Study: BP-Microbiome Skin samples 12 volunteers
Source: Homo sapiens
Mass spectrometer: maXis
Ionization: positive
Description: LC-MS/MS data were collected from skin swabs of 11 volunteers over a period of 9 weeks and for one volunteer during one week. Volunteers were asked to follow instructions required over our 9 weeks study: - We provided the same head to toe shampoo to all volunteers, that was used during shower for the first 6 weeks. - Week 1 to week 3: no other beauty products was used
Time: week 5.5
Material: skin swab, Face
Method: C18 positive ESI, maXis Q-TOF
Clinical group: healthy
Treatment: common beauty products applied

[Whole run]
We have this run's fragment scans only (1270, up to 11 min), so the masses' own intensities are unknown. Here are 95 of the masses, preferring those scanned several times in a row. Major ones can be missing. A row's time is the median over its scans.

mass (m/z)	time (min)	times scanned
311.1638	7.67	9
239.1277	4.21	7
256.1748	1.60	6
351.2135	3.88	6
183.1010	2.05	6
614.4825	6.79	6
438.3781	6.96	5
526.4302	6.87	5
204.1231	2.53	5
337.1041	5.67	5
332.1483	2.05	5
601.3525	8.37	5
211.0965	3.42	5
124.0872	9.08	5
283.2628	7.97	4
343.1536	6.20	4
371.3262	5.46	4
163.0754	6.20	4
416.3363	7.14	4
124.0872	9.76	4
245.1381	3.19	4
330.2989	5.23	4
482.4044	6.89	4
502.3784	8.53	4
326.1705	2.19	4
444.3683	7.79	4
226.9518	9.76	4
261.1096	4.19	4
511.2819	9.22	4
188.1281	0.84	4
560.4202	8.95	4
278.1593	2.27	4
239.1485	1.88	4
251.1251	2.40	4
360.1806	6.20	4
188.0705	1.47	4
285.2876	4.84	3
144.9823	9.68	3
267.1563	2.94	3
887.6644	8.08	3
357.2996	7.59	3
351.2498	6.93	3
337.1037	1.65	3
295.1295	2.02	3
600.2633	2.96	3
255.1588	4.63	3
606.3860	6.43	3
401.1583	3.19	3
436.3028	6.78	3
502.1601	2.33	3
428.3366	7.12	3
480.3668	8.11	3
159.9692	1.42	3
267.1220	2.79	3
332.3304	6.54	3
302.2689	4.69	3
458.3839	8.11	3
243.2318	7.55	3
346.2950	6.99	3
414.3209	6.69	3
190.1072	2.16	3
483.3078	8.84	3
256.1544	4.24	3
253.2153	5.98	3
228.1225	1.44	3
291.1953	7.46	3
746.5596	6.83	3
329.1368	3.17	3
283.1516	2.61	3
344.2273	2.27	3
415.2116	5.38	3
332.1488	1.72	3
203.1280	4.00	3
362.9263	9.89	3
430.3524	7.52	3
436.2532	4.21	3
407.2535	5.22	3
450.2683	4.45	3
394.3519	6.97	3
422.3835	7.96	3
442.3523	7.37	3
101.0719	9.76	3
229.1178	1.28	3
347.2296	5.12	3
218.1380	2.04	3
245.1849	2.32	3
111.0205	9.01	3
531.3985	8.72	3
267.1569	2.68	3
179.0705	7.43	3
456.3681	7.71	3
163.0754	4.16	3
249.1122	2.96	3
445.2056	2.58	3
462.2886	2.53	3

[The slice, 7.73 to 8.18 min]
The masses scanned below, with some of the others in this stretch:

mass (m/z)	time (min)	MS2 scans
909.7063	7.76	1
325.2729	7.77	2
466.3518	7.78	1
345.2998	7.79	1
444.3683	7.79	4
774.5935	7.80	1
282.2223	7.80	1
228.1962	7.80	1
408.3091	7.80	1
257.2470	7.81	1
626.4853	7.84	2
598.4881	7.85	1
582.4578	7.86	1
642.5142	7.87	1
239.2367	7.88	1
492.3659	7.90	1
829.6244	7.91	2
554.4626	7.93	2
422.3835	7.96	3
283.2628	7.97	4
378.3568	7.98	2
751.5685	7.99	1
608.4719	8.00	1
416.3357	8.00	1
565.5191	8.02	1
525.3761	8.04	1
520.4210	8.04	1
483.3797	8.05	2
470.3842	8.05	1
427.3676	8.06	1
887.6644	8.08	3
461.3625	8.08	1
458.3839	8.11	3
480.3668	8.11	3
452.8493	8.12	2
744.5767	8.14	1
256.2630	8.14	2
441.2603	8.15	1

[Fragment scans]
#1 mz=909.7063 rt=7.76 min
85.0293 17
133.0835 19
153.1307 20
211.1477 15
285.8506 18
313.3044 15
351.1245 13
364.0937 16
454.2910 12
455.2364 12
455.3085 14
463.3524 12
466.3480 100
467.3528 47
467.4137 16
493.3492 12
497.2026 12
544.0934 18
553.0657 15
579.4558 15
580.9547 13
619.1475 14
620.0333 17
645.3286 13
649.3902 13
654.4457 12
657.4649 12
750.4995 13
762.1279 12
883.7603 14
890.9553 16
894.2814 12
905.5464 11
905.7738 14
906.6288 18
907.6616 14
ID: Likely formula C25H49NO5 ([2M+Na]+, ion C50H98N2NaO10+). Another ion of the same compound would help confirm this.

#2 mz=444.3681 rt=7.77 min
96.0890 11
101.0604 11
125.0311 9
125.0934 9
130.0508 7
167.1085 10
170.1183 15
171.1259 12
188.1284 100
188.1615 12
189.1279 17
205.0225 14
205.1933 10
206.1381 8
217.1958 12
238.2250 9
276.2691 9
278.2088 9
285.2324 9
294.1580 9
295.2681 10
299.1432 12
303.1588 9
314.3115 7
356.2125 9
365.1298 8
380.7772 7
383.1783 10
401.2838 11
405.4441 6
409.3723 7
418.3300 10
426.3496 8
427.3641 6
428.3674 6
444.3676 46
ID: Appears at about the same time as scan 1, and the two masses fit one molecule, C25H49NO5, as [2M+Na]+ there and [M+H]+ here. So this ion is probably C25H50NO5+.

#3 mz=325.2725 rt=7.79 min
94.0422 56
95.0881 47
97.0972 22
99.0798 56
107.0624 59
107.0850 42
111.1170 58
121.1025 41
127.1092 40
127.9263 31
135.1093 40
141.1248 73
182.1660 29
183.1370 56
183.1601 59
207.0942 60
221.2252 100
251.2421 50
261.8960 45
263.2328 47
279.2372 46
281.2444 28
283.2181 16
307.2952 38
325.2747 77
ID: Tentative composition C20H37O3+. This scan alone may not settle the call. Much of the strong signal is not assigned to this ion.

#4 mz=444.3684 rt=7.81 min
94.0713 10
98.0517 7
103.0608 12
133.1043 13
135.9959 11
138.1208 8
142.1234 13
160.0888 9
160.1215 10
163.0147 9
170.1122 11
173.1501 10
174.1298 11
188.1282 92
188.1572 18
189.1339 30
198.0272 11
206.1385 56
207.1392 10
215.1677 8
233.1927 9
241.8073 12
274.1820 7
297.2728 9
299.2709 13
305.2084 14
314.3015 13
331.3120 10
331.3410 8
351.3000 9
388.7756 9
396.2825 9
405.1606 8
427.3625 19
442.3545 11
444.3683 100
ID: Elutes with scan 1, and the two masses fit one molecule, C25H49NO5, as [2M+Na]+ there and [M+H]+ here. That would make the ion C25H50NO5+.

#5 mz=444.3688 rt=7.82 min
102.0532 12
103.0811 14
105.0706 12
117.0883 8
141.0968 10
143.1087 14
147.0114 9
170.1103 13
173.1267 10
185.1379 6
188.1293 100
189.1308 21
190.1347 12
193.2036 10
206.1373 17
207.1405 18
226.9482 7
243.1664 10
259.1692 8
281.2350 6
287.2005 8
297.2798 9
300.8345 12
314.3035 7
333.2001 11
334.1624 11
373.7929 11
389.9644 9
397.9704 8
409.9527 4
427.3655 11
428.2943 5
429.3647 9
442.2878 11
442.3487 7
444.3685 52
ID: Elutes with scan 1, and together they fit one molecule, C25H49NO5, as [2M+Na]+ there and [M+H]+ here. That would make the ion C25H50NO5+.

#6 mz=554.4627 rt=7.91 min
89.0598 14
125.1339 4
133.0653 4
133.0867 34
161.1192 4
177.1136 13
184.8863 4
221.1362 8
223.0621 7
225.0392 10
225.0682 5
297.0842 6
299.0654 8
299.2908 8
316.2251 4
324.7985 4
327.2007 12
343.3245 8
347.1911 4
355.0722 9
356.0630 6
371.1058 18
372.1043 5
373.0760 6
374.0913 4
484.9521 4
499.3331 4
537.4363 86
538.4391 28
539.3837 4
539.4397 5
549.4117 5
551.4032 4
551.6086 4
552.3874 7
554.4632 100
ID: Neutral losses: NH3 to 537.4363. [M+NH4]+ of C29H60O8; a weak lead is CCCCCCCCCCCCCCCOCCOCCOCCOCCOCCOCCOCCO or something close to it. Likely class: Organooxygen compounds.

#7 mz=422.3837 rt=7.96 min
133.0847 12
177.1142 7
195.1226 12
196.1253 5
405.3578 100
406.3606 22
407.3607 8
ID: Neutral losses: NH3 to 405.3578. [M+NH4]+ of C23H48O5; a weak lead is 2-[2-[2-(2-pentadecoxyethoxy)ethoxy]ethoxy]ethanol, CCCCCCCCCCCCCCCOCCOCCOCCOCCO or something close to it.

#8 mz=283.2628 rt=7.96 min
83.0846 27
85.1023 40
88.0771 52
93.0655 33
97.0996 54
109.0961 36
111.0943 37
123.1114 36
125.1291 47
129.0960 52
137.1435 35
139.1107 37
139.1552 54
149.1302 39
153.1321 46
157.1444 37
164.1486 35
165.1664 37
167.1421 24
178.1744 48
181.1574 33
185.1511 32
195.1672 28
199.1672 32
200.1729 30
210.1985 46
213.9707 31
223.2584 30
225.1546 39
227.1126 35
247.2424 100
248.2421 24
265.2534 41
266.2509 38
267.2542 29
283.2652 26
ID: Neutral losses: H2O to 265.2534, 2 H2O to 247.2424. Composition C18H35O2+; not identified further. Much of the strong signal is not assigned to this ion.

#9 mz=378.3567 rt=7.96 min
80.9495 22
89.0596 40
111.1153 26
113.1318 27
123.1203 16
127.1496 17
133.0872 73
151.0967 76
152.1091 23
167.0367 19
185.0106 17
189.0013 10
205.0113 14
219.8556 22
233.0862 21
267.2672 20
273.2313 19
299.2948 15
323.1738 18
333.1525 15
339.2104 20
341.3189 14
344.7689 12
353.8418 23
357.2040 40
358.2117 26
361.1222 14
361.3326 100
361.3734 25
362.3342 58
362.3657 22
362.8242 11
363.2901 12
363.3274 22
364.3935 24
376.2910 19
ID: Tentative composition C21H48NO4+. This scan alone may not settle the call. Much of the strong signal is not assigned to this ion.

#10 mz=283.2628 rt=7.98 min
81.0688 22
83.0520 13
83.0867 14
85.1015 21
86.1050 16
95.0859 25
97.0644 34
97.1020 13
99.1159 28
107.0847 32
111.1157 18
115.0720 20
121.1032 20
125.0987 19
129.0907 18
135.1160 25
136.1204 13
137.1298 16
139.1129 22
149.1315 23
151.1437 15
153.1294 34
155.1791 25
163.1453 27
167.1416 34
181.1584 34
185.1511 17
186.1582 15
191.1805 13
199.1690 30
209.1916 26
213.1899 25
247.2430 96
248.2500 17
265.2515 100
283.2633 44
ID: Composition C18H35O2+; not identified further.

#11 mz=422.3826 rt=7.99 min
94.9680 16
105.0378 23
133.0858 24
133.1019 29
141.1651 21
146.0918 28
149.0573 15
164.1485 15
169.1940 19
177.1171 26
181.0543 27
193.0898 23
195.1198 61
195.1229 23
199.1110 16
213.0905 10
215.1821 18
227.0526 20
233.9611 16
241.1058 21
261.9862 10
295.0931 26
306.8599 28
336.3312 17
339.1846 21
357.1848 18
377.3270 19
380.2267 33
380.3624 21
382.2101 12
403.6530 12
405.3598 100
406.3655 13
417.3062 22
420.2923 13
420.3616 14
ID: Neutral losses: C2H7N to 377.3270. Tentative composition C23H52NO5+. This scan alone may not settle the call. Much of the strong signal is not assigned to this ion.

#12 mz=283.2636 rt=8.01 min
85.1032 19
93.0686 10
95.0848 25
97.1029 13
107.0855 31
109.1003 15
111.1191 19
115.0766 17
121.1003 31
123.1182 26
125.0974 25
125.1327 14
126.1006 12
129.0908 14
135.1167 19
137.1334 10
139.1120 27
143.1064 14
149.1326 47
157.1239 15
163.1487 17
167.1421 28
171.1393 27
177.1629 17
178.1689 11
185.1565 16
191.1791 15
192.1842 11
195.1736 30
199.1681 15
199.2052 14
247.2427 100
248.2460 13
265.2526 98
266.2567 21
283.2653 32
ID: Composition C18H35O2+; not identified further.

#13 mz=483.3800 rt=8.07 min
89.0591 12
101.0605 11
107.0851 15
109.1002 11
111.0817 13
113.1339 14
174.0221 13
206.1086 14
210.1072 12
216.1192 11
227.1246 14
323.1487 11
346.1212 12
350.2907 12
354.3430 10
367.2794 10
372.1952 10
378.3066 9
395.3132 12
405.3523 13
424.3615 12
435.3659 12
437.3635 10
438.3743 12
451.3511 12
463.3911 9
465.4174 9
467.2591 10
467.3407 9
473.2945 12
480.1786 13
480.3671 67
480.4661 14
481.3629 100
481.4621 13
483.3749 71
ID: Neutral losses: CH4O to 451.3511. Small ions: 111.0817 C7H11O+, 89.0591 C4H9O2+.

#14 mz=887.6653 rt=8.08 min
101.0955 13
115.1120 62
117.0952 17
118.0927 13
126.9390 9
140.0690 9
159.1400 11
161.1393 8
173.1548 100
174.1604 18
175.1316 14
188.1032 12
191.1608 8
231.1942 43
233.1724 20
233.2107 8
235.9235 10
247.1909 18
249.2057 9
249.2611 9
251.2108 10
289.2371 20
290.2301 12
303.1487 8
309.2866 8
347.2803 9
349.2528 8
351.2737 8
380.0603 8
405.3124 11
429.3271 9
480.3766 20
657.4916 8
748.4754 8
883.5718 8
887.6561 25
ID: Small ions: 173.1548 C10H21O2+, 161.1393 C6H17N4O+.

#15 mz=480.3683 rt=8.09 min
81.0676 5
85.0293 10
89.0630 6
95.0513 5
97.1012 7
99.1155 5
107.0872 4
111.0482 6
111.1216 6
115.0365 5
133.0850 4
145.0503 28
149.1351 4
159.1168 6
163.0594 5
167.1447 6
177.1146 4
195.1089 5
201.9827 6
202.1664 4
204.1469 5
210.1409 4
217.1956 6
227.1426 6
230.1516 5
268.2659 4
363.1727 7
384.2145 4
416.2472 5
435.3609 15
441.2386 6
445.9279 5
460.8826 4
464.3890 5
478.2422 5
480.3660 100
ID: Small ions: 159.1168 C12H15+, 99.1155 C7H15+, 97.1012 C7H13+, 85.0293 C4H5O2+.

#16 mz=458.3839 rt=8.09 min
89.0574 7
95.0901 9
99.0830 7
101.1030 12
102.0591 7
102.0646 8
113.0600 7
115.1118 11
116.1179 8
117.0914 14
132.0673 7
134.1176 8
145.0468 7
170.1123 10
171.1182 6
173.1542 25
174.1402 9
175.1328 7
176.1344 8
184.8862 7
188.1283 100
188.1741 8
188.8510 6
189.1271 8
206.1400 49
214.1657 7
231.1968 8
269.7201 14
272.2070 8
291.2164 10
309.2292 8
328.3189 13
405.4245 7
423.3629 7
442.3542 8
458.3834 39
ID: Tentative composition C26H52NO5+.

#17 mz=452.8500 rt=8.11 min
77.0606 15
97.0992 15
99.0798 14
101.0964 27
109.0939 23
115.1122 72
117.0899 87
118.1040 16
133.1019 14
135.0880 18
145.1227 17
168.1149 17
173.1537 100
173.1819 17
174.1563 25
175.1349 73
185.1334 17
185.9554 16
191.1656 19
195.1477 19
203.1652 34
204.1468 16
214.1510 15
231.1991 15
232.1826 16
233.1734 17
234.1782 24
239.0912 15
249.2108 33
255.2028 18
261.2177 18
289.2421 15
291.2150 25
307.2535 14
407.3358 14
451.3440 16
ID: Small ions: 133.1019 C10H13+, 77.0606 C3H9O2+.

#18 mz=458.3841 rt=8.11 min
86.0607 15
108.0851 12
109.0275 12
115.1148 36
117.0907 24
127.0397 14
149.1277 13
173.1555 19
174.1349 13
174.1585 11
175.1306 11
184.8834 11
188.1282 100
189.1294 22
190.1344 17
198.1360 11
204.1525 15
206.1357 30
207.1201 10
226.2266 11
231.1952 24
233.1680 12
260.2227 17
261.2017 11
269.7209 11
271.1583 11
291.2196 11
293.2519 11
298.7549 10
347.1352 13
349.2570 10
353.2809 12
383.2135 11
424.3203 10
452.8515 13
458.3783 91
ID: Small ions: 174.1585 C8H20N3O+, 86.0607 C4H8NO+.

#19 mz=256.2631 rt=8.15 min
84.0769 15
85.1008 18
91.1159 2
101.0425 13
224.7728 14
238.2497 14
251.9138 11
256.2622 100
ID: Tentative composition C16H34NO+.

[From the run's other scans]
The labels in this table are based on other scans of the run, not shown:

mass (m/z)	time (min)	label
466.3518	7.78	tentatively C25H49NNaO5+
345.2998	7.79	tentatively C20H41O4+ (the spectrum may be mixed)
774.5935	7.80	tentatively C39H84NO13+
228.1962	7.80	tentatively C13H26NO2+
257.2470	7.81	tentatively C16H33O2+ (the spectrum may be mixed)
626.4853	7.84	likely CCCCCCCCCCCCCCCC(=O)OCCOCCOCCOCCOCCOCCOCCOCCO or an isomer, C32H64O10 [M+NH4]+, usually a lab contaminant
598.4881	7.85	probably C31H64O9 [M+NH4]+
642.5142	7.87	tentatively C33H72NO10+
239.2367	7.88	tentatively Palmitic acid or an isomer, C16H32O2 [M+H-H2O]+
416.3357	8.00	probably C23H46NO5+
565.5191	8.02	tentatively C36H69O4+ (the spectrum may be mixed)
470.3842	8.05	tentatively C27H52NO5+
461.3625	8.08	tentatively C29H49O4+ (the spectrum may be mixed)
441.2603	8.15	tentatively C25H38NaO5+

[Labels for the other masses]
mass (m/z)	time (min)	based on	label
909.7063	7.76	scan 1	probably C25H49NO5 [2M+Na]+
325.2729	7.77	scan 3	tentatively C20H37O3+ (the spectrum may be mixed)
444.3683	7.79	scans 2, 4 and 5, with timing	probably [M+H]+ of the molecule that gives 909.7063 (C25H49NO5)
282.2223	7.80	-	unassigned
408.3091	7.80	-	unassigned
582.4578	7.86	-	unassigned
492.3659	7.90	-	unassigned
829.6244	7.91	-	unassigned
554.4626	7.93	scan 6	tentatively CCCCCCCCCCCCCCCOCCOCCOCCOCCOCCOCCOCCO or an isomer, C29H60O8 [M+NH4]+, usually a lab contaminant
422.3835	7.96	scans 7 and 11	tentatively 2-[2-[2-(2-pentadecoxyethoxy)ethoxy]ethoxy]ethanol or an isomer, C23H48O5 [M+NH4]+, usually a lab contaminant
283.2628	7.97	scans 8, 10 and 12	probably C18H35O2+ (the spectrum may be mixed)
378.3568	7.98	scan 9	tentatively C21H48NO4+ (the spectrum may be mixed)
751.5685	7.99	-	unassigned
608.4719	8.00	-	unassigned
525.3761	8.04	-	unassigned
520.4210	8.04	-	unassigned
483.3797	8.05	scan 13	unassigned
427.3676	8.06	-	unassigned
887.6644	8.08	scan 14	unassigned
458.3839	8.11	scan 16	tentatively C26H52NO5+
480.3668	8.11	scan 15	unassigned
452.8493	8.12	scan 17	unassigned
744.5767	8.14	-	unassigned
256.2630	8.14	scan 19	tentatively C16H34NO+

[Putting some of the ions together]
- At 7.76 min, 2 masses probably come from one molecule, C25H49NO5: 909.7063 [2M+Na]+ and 444.3683 [M+H]+.